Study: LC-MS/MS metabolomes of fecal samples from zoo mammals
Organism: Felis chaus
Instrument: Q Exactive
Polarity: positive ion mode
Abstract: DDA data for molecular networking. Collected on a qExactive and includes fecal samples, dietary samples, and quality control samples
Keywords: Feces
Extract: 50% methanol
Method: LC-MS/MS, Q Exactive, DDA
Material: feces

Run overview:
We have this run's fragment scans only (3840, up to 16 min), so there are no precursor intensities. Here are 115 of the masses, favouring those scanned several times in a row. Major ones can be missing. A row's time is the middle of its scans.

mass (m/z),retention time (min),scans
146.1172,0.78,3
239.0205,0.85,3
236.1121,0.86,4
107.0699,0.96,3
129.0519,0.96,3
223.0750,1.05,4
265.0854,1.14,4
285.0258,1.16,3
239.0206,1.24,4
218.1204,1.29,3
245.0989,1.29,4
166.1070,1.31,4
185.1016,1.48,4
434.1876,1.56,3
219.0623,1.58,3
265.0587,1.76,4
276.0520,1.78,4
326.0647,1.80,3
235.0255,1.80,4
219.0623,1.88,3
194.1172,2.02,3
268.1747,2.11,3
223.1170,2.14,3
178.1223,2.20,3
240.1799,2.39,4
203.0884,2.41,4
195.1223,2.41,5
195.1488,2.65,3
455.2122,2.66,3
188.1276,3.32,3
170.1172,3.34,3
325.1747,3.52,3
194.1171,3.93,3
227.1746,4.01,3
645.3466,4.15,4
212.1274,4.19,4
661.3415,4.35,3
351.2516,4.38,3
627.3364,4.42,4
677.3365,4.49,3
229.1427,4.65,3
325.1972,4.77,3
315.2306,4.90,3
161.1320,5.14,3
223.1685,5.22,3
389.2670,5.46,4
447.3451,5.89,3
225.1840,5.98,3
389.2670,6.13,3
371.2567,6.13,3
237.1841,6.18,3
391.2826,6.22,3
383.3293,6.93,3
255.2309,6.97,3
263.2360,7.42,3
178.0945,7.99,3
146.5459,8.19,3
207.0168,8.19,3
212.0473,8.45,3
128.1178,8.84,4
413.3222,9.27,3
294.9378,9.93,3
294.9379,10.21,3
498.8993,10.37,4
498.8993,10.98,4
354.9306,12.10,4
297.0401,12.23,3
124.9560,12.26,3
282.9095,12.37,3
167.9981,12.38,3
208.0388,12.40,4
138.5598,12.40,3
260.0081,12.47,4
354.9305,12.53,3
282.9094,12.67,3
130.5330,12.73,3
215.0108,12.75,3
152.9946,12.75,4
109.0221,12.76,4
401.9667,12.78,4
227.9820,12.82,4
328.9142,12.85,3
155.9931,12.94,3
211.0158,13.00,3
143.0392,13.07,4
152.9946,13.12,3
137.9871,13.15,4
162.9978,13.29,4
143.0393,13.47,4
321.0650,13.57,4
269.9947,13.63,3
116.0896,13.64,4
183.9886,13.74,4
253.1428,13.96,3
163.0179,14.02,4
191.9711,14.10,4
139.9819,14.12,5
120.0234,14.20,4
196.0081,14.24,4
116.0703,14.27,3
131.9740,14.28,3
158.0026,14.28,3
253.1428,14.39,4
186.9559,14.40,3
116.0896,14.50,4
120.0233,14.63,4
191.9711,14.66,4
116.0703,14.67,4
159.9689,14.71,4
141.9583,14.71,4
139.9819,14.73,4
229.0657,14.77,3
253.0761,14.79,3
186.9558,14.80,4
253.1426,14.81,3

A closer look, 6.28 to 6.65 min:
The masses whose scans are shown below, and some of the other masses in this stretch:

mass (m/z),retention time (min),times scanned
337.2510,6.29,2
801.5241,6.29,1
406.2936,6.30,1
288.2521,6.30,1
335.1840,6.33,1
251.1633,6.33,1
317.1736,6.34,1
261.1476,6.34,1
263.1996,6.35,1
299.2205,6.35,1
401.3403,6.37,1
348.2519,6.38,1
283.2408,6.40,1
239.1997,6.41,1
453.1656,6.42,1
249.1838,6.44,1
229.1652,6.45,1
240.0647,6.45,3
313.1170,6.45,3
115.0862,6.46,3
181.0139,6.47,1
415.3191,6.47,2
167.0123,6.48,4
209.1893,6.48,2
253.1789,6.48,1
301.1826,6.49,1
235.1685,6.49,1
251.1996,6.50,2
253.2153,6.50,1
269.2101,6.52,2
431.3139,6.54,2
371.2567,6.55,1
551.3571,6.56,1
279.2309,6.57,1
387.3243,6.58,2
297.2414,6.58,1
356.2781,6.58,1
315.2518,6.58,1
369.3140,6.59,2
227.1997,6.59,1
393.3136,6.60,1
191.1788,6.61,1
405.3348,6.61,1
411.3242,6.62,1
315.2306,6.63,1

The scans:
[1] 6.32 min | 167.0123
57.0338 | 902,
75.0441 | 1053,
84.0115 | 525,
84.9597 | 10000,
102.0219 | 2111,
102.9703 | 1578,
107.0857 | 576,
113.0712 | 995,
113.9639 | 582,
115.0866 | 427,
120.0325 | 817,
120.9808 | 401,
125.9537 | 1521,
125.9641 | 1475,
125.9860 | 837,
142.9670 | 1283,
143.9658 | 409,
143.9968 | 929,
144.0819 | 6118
Likely calcium adduct ion: CaC5H7N2O2+. Confidence 0.60.

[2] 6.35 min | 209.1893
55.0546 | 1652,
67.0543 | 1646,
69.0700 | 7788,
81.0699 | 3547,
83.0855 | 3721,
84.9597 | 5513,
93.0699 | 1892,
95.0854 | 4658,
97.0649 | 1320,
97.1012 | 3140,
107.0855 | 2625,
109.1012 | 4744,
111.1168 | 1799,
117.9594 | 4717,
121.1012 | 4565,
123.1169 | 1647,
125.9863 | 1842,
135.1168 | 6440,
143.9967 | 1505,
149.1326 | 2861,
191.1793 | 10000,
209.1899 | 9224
Composition C14H25O+; not identified further. Confidence 1.00. Class: Fatty Acyls.
Assigned peaks:
  55.0546 C4H7+
  67.0543 C5H7+
  69.0700 C5H9+
  81.0699 C6H9+
  83.0855 C6H11+
  93.0699 C7H9+
  95.0854 C7H11+
  97.0649 C6H9O+
  97.1012 C7H13+
  107.0855 C8H11+
  109.1012 C8H13+
  111.1168 C8H15+ (loss of C6H10O)
  121.1012 C9H13+ (loss of C5H12O)
  123.1169 C9H15+ (loss of C5H10O)
  135.1168 C10H15+ (loss of C4H10O)
  149.1326 C11H17+ (loss of C3H8O)
  191.1793 C14H23+ (loss of H2O)
  209.1899 precursor

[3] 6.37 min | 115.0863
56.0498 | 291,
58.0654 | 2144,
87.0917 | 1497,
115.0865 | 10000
Likely formula C5H10N2O ([M+H]+, ion C5H11N2O+). Confidence 0.90.
Assigned peaks:
  56.0498 C3H6N+ (loss of C2H5NO)
  58.0654 C3H8N+ (loss of C2H3NO)
  87.0917 C4H11N2+ (loss of CO)
  115.0865 precursor
Chance of each structure for C5H10N2O [M+H]+:
  0.34 1,3-Dimethyl-2-imidazolidinone, CN1CCN(C)C1=O
  0.07 1-methylpiperazin-2-one, CN1CCNCC1=O
  0.59 other

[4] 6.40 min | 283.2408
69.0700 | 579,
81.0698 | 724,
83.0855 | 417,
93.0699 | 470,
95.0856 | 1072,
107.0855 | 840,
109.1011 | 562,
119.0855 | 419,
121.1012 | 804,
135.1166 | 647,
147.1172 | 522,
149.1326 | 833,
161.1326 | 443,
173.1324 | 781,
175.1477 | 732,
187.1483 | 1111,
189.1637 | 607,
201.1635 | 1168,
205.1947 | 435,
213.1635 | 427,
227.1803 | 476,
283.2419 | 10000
Tentative composition C21H31+. Confidence 0.79.
Assigned peaks:
  69.0700 C5H9+
  81.0698 C6H9+
  83.0855 C6H11+
  93.0699 C7H9+
  95.0856 C7H11+
  107.0855 C8H11+
  109.1011 C8H13+
  119.0855 C9H11+
  121.1012 C9H13+
  135.1166 C10H15+
  147.1172 C11H15+
  149.1326 C11H17+
  161.1326 C12H17+
  173.1324 C13H17+
  175.1477 C13H19+
  187.1483 C14H19+ (loss of C7H12)
  189.1637 C14H21+ (loss of C7H10)
  201.1635 C15H21+ (loss of C6H10)
  205.1947 C15H25+ (loss of C6H6)
  213.1635 C16H21+ (loss of C5H10)
  227.1803 C17H23+ (loss of C4H8)
  283.2419 precursor
Chance of each structure:
  0.16 C=CC1CCC2C3C(O)CC4CC(O)CCC4(C)C3CCC12C as [M+H-2H2O]+
  0.10 C=CC1CCC2C3CCC4CC(O)CCC4(C)C3CC(O)C12C as [M+H-2H2O]+
  0.09 C=CC1CCC2C(=CC=C3CCCCC3=C)CCCC12C as [M+H]+
  0.03 3alpha-hydroxy-5alpha-pregnan-20-one, CC(=O)C1CCC2C3CCC4CC(O)CCC4(C)C3CCC12C as [M+H-2H2O]+
  0.62 other

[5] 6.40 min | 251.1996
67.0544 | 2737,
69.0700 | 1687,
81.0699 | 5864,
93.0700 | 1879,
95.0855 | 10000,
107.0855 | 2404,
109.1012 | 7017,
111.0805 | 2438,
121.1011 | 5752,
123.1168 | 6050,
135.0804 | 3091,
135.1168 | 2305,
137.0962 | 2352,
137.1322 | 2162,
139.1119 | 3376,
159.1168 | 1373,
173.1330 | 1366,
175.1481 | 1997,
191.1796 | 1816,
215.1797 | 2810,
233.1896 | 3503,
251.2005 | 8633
Composition C16H27O2+; not identified further. Confidence 1.00. Class: Fatty Acyls.
Assigned peaks:
  67.0544 C5H7+
  69.0700 C5H9+
  81.0699 C6H9+
  93.0700 C7H9+
  95.0855 C7H11+
  107.0855 C8H11+
  109.1012 C8H13+
  111.0805 C7H11O+
  121.1011 C9H13+
  123.1168 C9H15+
  135.0804 C9H11O+
  135.1168 C10H15+
  137.0962 C9H13O+
  137.1322 C10H17+
  139.1119 C9H15O+
  173.1330 C13H17+
  175.1481 C13H19+ (loss of C3H8O2)
  191.1796 C14H23+ (loss of C2H4O2)
  215.1797 C16H23+ (loss of 2 H2O)
  233.1896 C16H25O+ (loss of H2O)
  251.2005 precursor

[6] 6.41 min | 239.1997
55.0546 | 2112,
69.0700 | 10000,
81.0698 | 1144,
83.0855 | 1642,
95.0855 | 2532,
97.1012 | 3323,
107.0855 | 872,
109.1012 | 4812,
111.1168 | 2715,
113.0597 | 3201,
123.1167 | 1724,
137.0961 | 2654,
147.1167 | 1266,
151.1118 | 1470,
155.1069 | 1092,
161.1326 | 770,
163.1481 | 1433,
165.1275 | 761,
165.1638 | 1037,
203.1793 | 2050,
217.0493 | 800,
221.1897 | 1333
Composition C15H27O2+; not identified further. Confidence 1.00.
Assigned peaks:
  55.0546 C4H7+
  69.0700 C5H9+
  81.0698 C6H9+
  83.0855 C6H11+
  95.0855 C7H11+
  97.1012 C7H13+
  107.0855 C8H11+
  109.1012 C8H13+
  111.1168 C8H15+
  113.0597 C6H9O2+
  123.1167 C9H15+
  137.0961 C9H13O+
  151.1118 C10H15O+ (loss of C5H12O)
  155.1069 C9H15O2+ (loss of C6H12)
  161.1326 C12H17+
  163.1481 C12H19+ (loss of C3H8O2)
  165.1275 C11H17O+ (loss of C4H10O)
  165.1638 C12H21+ (loss of C3H6O2)
  203.1793 C15H23+ (loss of 2 H2O)
  221.1897 C15H25O+ (loss of H2O)

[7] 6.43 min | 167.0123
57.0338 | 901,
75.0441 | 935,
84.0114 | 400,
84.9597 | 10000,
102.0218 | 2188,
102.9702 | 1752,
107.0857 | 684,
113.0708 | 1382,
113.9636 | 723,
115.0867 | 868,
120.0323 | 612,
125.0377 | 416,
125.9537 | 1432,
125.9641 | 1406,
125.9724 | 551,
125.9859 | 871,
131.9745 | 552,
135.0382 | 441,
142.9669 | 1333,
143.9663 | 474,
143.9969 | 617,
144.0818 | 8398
Likely calcium adduct ion: CaC5H7N2O2+. Confidence 0.60.

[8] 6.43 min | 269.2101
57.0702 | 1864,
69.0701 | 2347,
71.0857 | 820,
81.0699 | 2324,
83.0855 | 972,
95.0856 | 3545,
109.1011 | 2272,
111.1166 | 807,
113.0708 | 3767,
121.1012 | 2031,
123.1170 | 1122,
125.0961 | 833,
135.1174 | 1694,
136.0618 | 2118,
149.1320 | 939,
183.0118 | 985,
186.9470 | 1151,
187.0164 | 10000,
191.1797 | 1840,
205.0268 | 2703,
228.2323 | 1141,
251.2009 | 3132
Composition C16H29O3+; not identified further. Confidence 0.98.
Assigned peaks:
  57.0702 C4H9+
  69.0701 C5H9+
  71.0857 C5H11+
  81.0699 C6H9+
  83.0855 C6H11+
  95.0856 C7H11+
  109.1011 C8H13+
  111.1166 C8H15+
  121.1012 C9H13+
  123.1170 C9H15+
  125.0961 C8H13O+
  135.1174 C10H15+
  149.1320 C11H17+
  191.1797 C14H23+ (loss of C2H6O3)
  251.2009 C16H27O2+ (loss of H2O)

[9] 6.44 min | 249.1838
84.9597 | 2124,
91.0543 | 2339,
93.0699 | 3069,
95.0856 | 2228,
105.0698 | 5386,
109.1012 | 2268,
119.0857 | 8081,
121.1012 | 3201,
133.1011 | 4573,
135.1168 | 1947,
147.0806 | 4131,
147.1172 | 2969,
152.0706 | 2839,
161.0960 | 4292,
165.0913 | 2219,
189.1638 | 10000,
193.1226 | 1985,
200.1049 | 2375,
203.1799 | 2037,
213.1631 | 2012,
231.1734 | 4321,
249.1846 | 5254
Composition C16H25O2+; not identified further. Confidence 1.00.
Assigned peaks:
  91.0543 C7H7+
  93.0699 C7H9+
  95.0856 C7H11+
  105.0698 C8H9+
  109.1012 C8H13+
  119.0857 C9H11+
  121.1012 C9H13+
  133.1011 C10H13+
  135.1168 C10H15+
  147.0806 C10H11O+
  147.1172 C11H15+
  161.0960 C11H13O+ (loss of C5H12O)
  165.0913 C10H13O2+ (loss of C6H12)
  189.1638 C14H21+ (loss of C2H4O2)
  193.1226 C12H17O2+ (loss of C4H8)
  203.1799 C15H23+ (loss of CH2O2)
  213.1631 C16H21+ (loss of 2 H2O)
  231.1734 C16H23O+ (loss of H2O)
  249.1846 precursor

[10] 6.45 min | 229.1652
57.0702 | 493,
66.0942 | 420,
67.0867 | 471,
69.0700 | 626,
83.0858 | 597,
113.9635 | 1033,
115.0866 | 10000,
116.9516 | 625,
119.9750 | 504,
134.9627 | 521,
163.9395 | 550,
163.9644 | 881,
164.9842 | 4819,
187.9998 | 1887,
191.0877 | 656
Composition C10H21N4O2+; not identified further. Confidence 0.99.
Assigned peaks:
  57.0702 C4H9+
  69.0700 C5H9+
  83.0858 C6H11+
  115.0866 C5H11N2O+

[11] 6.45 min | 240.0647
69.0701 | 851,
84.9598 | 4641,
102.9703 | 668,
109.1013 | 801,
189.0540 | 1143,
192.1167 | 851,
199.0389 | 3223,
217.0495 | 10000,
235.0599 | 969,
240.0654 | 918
Likely calcium adduct ion: CaC8H14N3O3+. Confidence 0.84.

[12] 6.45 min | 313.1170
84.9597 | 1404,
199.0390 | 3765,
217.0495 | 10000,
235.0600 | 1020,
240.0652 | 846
Formula C17H16N2O4 ([M+H]+), rings plus double bonds: 11. No structure assigned.
Assigned peaks:
  199.0390 C12H7O3+
  217.0495 C12H9O4+ (loss of C5H8N2)
  240.0652 C14H10NO3+ (loss of C3H7NO)

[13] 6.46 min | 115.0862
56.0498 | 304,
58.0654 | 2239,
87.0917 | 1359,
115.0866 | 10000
Likely formula C5H10N2O ([M+H]+, ion C5H11N2O+). Confidence 0.90.
Assigned peaks:
  56.0498 C3H6N+ (loss of C2H5NO)
  58.0654 C3H8N+ (loss of C2H3NO)
  87.0917 C4H11N2+ (loss of CO)
  115.0866 precursor
Chance of each structure for C5H10N2O [M+H]+:
  0.34 1,3-Dimethyl-2-imidazolidinone, CN1CCN(C)C1=O
  0.07 1-methylpiperazin-2-one, CN1CCNCC1=O
  0.59 other

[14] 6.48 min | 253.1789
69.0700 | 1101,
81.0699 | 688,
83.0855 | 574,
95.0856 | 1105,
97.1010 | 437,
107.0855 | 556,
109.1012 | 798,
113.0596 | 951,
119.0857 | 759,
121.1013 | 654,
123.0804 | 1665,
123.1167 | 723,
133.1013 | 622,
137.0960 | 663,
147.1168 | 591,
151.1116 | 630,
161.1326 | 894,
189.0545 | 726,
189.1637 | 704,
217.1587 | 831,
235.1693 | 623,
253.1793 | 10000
Likely formula C15H24O3 ([M+H]+, ion C15H25O3+). Confidence 0.82.
Assigned peaks:
  69.0700 C5H9+
  81.0699 C6H9+
  83.0855 C6H11+
  95.0856 C7H11+
  97.1010 C7H13+
  107.0855 C8H11+
  109.1012 C8H13+
  113.0596 C6H9O2+
  119.0857 C9H11+
  121.1013 C9H13+
  123.0804 C8H11O+
  123.1167 C9H15+
  133.1013 C10H13+
  137.0960 C9H13O+
  147.1168 C11H15+
  151.1116 C10H15O+
  161.1326 C12H17+ (loss of C3H8O3)
  189.1637 C14H21+ (loss of CH2O2 + H2O)
  217.1587 C15H21O+ (loss of 2 H2O)
  235.1693 C15H23O2+ (loss of H2O)
  253.1793 precursor

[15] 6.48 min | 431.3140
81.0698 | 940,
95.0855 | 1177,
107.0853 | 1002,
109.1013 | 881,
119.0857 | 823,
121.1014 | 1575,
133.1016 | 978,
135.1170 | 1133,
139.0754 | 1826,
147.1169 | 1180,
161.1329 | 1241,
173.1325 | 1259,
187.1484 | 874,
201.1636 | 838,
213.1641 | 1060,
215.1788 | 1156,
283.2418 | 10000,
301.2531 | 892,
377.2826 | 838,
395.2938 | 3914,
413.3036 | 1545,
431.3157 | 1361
Composition C27H43O4+; not identified further. Confidence 1.00. Class: Steroids and steroid derivatives.
Assigned peaks:
  81.0698 C6H9+
  95.0855 C7H11+
  107.0853 C8H11+
  109.1013 C8H13+
  119.0857 C9H11+
  121.1014 C9H13+
  133.1016 C10H13+
  135.1170 C10H15+
  139.0754 C8H11O2+
  147.1169 C11H15+
  161.1329 C12H17+
  173.1325 C13H17+
  187.1484 C14H19+
  201.1636 C15H21+
  213.1641 C16H21+
  215.1788 C16H23+
  283.2418 C21H31+
  301.2531 C21H33O+
  377.2826 C27H37O+ (loss of 3 H2O)
  395.2938 C27H39O2+ (loss of 2 H2O)
  413.3036 C27H41O3+ (loss of H2O)
  431.3157 precursor

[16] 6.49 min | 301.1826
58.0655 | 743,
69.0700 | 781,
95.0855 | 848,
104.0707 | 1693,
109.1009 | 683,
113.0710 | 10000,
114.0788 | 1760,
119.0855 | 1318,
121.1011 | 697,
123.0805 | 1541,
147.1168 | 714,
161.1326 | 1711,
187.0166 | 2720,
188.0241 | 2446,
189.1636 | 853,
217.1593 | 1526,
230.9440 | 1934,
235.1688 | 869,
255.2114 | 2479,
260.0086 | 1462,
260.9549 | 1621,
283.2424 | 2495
Small ions: 123.0805 C8H11O+, 121.1011 C9H13+, 109.1009 C8H13+, 95.0855 C7H11+, 69.0700 C5H9+, 58.0655 C3H8N+. Formula: undetermined. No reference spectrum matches.

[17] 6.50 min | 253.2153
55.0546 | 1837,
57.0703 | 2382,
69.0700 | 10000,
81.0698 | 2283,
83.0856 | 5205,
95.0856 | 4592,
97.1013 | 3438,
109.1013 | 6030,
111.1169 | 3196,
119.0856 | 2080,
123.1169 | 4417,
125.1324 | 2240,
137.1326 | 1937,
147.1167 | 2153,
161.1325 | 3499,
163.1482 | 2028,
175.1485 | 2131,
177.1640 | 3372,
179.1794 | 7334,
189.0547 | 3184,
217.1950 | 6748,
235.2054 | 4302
Composition C16H29O2+; not identified further. Confidence 1.00.
Assigned peaks:
  55.0546 C4H7+
  57.0703 C4H9+
  69.0700 C5H9+
  81.0698 C6H9+
  83.0856 C6H11+
  95.0856 C7H11+
  97.1013 C7H13+
  109.1013 C8H13+
  111.1169 C8H15+
  119.0856 C9H11+
  123.1169 C9H15+
  125.1324 C9H17+
  137.1326 C10H17+
  163.1482 C12H19+ (loss of C4H10O2)
  175.1485 C13H19+
  177.1640 C13H21+ (loss of C3H8O2)
  179.1794 C13H23+ (loss of C3H6O2)
  217.1950 C16H25+ (loss of 2 H2O)
  235.2054 C16H27O+ (loss of H2O)

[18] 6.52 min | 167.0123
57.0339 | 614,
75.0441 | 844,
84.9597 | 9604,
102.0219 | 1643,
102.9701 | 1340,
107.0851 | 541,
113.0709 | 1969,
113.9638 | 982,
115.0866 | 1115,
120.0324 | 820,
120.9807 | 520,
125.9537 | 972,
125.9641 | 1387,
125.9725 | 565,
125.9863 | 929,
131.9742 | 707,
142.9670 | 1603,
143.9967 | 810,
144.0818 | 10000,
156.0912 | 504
Likely calcium adduct ion: CaC5H7N2O2+. Confidence 0.60.

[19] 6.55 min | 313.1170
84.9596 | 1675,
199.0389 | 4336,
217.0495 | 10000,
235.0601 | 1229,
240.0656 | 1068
Tentative formulas, best first: C17H17N2O4+ 0.87. If right, neutral C17H16N2O4, [M+H]+. Assuming C17H17N2O4+: fragment formulas: 240.0656 C14H10NO3+, 217.0495 C12H9O4+, 199.0389 C12H7O3+. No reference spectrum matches.

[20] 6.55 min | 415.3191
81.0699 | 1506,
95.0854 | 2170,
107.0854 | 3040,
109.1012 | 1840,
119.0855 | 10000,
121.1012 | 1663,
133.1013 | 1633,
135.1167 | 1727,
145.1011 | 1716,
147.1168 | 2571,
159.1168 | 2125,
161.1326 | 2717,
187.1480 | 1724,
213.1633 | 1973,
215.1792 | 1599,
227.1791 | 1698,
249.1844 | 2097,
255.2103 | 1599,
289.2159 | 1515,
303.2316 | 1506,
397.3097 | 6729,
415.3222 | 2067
Composition C27H43O3+; not identified further. Confidence 1.00. Class: Steroids and steroid derivatives.
Assigned peaks:
  81.0699 C6H9+
  95.0854 C7H11+
  107.0854 C8H11+
  109.1012 C8H13+
  119.0855 C9H11+
  121.1012 C9H13+
  133.1013 C10H13+
  135.1167 C10H15+
  145.1011 C11H13+
  147.1168 C11H15+
  159.1168 C12H15+
  161.1326 C12H17+
  187.1480 C14H19+
  213.1633 C16H21+
  215.1792 C16H23+
  227.1791 C17H23+
  249.1844 C16H25O2+
  255.2103 C19H27+
  289.2159 C19H29O2+
  303.2316 C20H31O2+
  397.3097 C27H41O2+ (loss of H2O)
  415.3222 precursor

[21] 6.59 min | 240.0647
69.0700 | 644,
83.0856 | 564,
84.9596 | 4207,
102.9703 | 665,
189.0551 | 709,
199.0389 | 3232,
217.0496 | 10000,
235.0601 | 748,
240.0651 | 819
Likely calcium adduct ion: CaC8H14N3O3+. Confidence 0.84.

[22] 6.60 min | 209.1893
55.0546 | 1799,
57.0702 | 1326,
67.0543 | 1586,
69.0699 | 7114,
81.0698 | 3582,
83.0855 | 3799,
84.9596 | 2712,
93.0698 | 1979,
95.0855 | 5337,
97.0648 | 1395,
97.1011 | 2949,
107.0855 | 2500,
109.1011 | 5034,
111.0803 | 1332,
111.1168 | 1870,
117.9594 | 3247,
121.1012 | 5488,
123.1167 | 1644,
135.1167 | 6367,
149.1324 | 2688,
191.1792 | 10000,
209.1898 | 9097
Composition C14H25O+; not identified further. Confidence 1.00. Class: Fatty Acyls.
Assigned peaks:
  55.0546 C4H7+
  57.0702 C4H9+
  67.0543 C5H7+
  69.0699 C5H9+
  81.0698 C6H9+
  83.0855 C6H11+
  93.0698 C7H9+
  95.0855 C7H11+
  97.0648 C6H9O+
  97.1011 C7H13+
  107.0855 C8H11+
  109.1011 C8H13+
  111.0803 C7H11O+ (loss of C7H14)
  111.1168 C8H15+ (loss of C6H10O)
  121.1012 C9H13+ (loss of C5H12O)
  123.1167 C9H15+ (loss of C5H10O)
  135.1167 C10H15+ (loss of C4H10O)
  149.1324 C11H17+ (loss of C3H8O)
  191.1792 C14H23+ (loss of H2O)
  209.1898 precursor

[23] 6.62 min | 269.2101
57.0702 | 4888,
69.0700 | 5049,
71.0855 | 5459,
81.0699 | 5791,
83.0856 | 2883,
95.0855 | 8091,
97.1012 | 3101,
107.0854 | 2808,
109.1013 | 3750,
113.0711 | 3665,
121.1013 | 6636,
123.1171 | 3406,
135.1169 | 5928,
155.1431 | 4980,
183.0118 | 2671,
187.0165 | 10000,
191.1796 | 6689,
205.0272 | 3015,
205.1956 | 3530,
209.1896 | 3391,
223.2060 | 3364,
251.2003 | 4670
Composition C16H29O3+; not identified further. Confidence 0.98.
Assigned peaks:
  57.0702 C4H9+
  69.0700 C5H9+
  71.0855 C5H11+
  81.0699 C6H9+
  83.0856 C6H11+
  95.0855 C7H11+
  97.1012 C7H13+
  107.0854 C8H11+
  109.1013 C8H13+
  121.1013 C9H13+
  123.1171 C9H15+
  135.1169 C10H15+
  155.1431 C10H19O+
  191.1796 C14H23+ (loss of C2H6O3)
  205.1956 C15H25+ (loss of CH2O2 + H2O)
  209.1896 C14H25O+ (loss of C2H4O2)
  223.2060 C15H27O+ (loss of CH2O2)
  251.2003 C16H27O2+ (loss of H2O)

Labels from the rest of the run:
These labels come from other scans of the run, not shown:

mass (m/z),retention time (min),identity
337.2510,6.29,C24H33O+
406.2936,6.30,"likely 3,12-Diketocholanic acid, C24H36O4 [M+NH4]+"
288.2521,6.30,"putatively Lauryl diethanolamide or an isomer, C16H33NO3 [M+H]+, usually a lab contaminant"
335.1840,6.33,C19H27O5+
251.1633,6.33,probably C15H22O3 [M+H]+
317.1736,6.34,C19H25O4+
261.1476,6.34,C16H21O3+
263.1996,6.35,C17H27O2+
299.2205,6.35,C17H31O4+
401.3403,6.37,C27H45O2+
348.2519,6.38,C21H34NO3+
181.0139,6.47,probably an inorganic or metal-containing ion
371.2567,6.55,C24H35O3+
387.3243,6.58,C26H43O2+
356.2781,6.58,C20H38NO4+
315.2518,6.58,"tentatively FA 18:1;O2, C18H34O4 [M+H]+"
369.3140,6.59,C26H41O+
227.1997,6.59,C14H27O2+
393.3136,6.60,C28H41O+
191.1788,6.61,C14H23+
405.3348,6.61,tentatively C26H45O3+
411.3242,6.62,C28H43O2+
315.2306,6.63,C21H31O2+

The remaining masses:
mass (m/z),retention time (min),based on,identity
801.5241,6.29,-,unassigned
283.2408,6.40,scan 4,tentatively C21H31+
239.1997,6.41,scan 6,C15H27O2+
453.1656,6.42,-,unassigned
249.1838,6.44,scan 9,C16H25O2+
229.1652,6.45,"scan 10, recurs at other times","C10H21N4O2+ (perhaps background, or a peak's tail)"
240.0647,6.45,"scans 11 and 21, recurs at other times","probably a calcium adduct ion (perhaps background, or a peak's tail)"
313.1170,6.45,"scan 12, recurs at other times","probably C17H16N2O4 [M+H]+ (perhaps background, or a peak's tail)"
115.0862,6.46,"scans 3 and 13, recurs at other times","probably C5H10N2O [M+H]+ (perhaps background, or a peak's tail)"
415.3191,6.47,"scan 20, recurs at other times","C27H43O3+ (perhaps background, or a peak's tail)"
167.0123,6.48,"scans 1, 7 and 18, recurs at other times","probably a calcium adduct ion (perhaps background, or a peak's tail)"
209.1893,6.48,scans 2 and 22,C14H25O+
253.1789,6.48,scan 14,probably C15H24O3 [M+H]+
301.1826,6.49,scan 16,unassigned
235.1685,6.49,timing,probably [M+H-H2O]+ of the molecule that gives 253.1789 (C15H24O3)
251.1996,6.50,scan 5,C16H27O2+
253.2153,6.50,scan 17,C16H29O2+
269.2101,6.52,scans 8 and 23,C16H29O3+
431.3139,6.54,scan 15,C27H43O4+
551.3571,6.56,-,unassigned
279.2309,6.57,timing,probably [M+H-2H2O]+ of the molecule that gives 315.2518 (tentatively FA 18:1;O2)
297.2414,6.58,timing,probably [M+H-H2O]+ of the molecule that gives 315.2518 (tentatively FA 18:1;O2)

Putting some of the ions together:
- At 6.48 min, 2 masses probably come from one molecule, C15H24O3: 253.1789 [M+H]+ and 235.1685 [M+H-H2O]+.
- At 6.58 min, 3 masses probably come from one molecule, tentatively FA 18:1;O2 (C18H34O4): 315.2518 [M+H]+, 297.2414 [M+H-H2O]+ and 279.2309 [M+H-2H2O]+.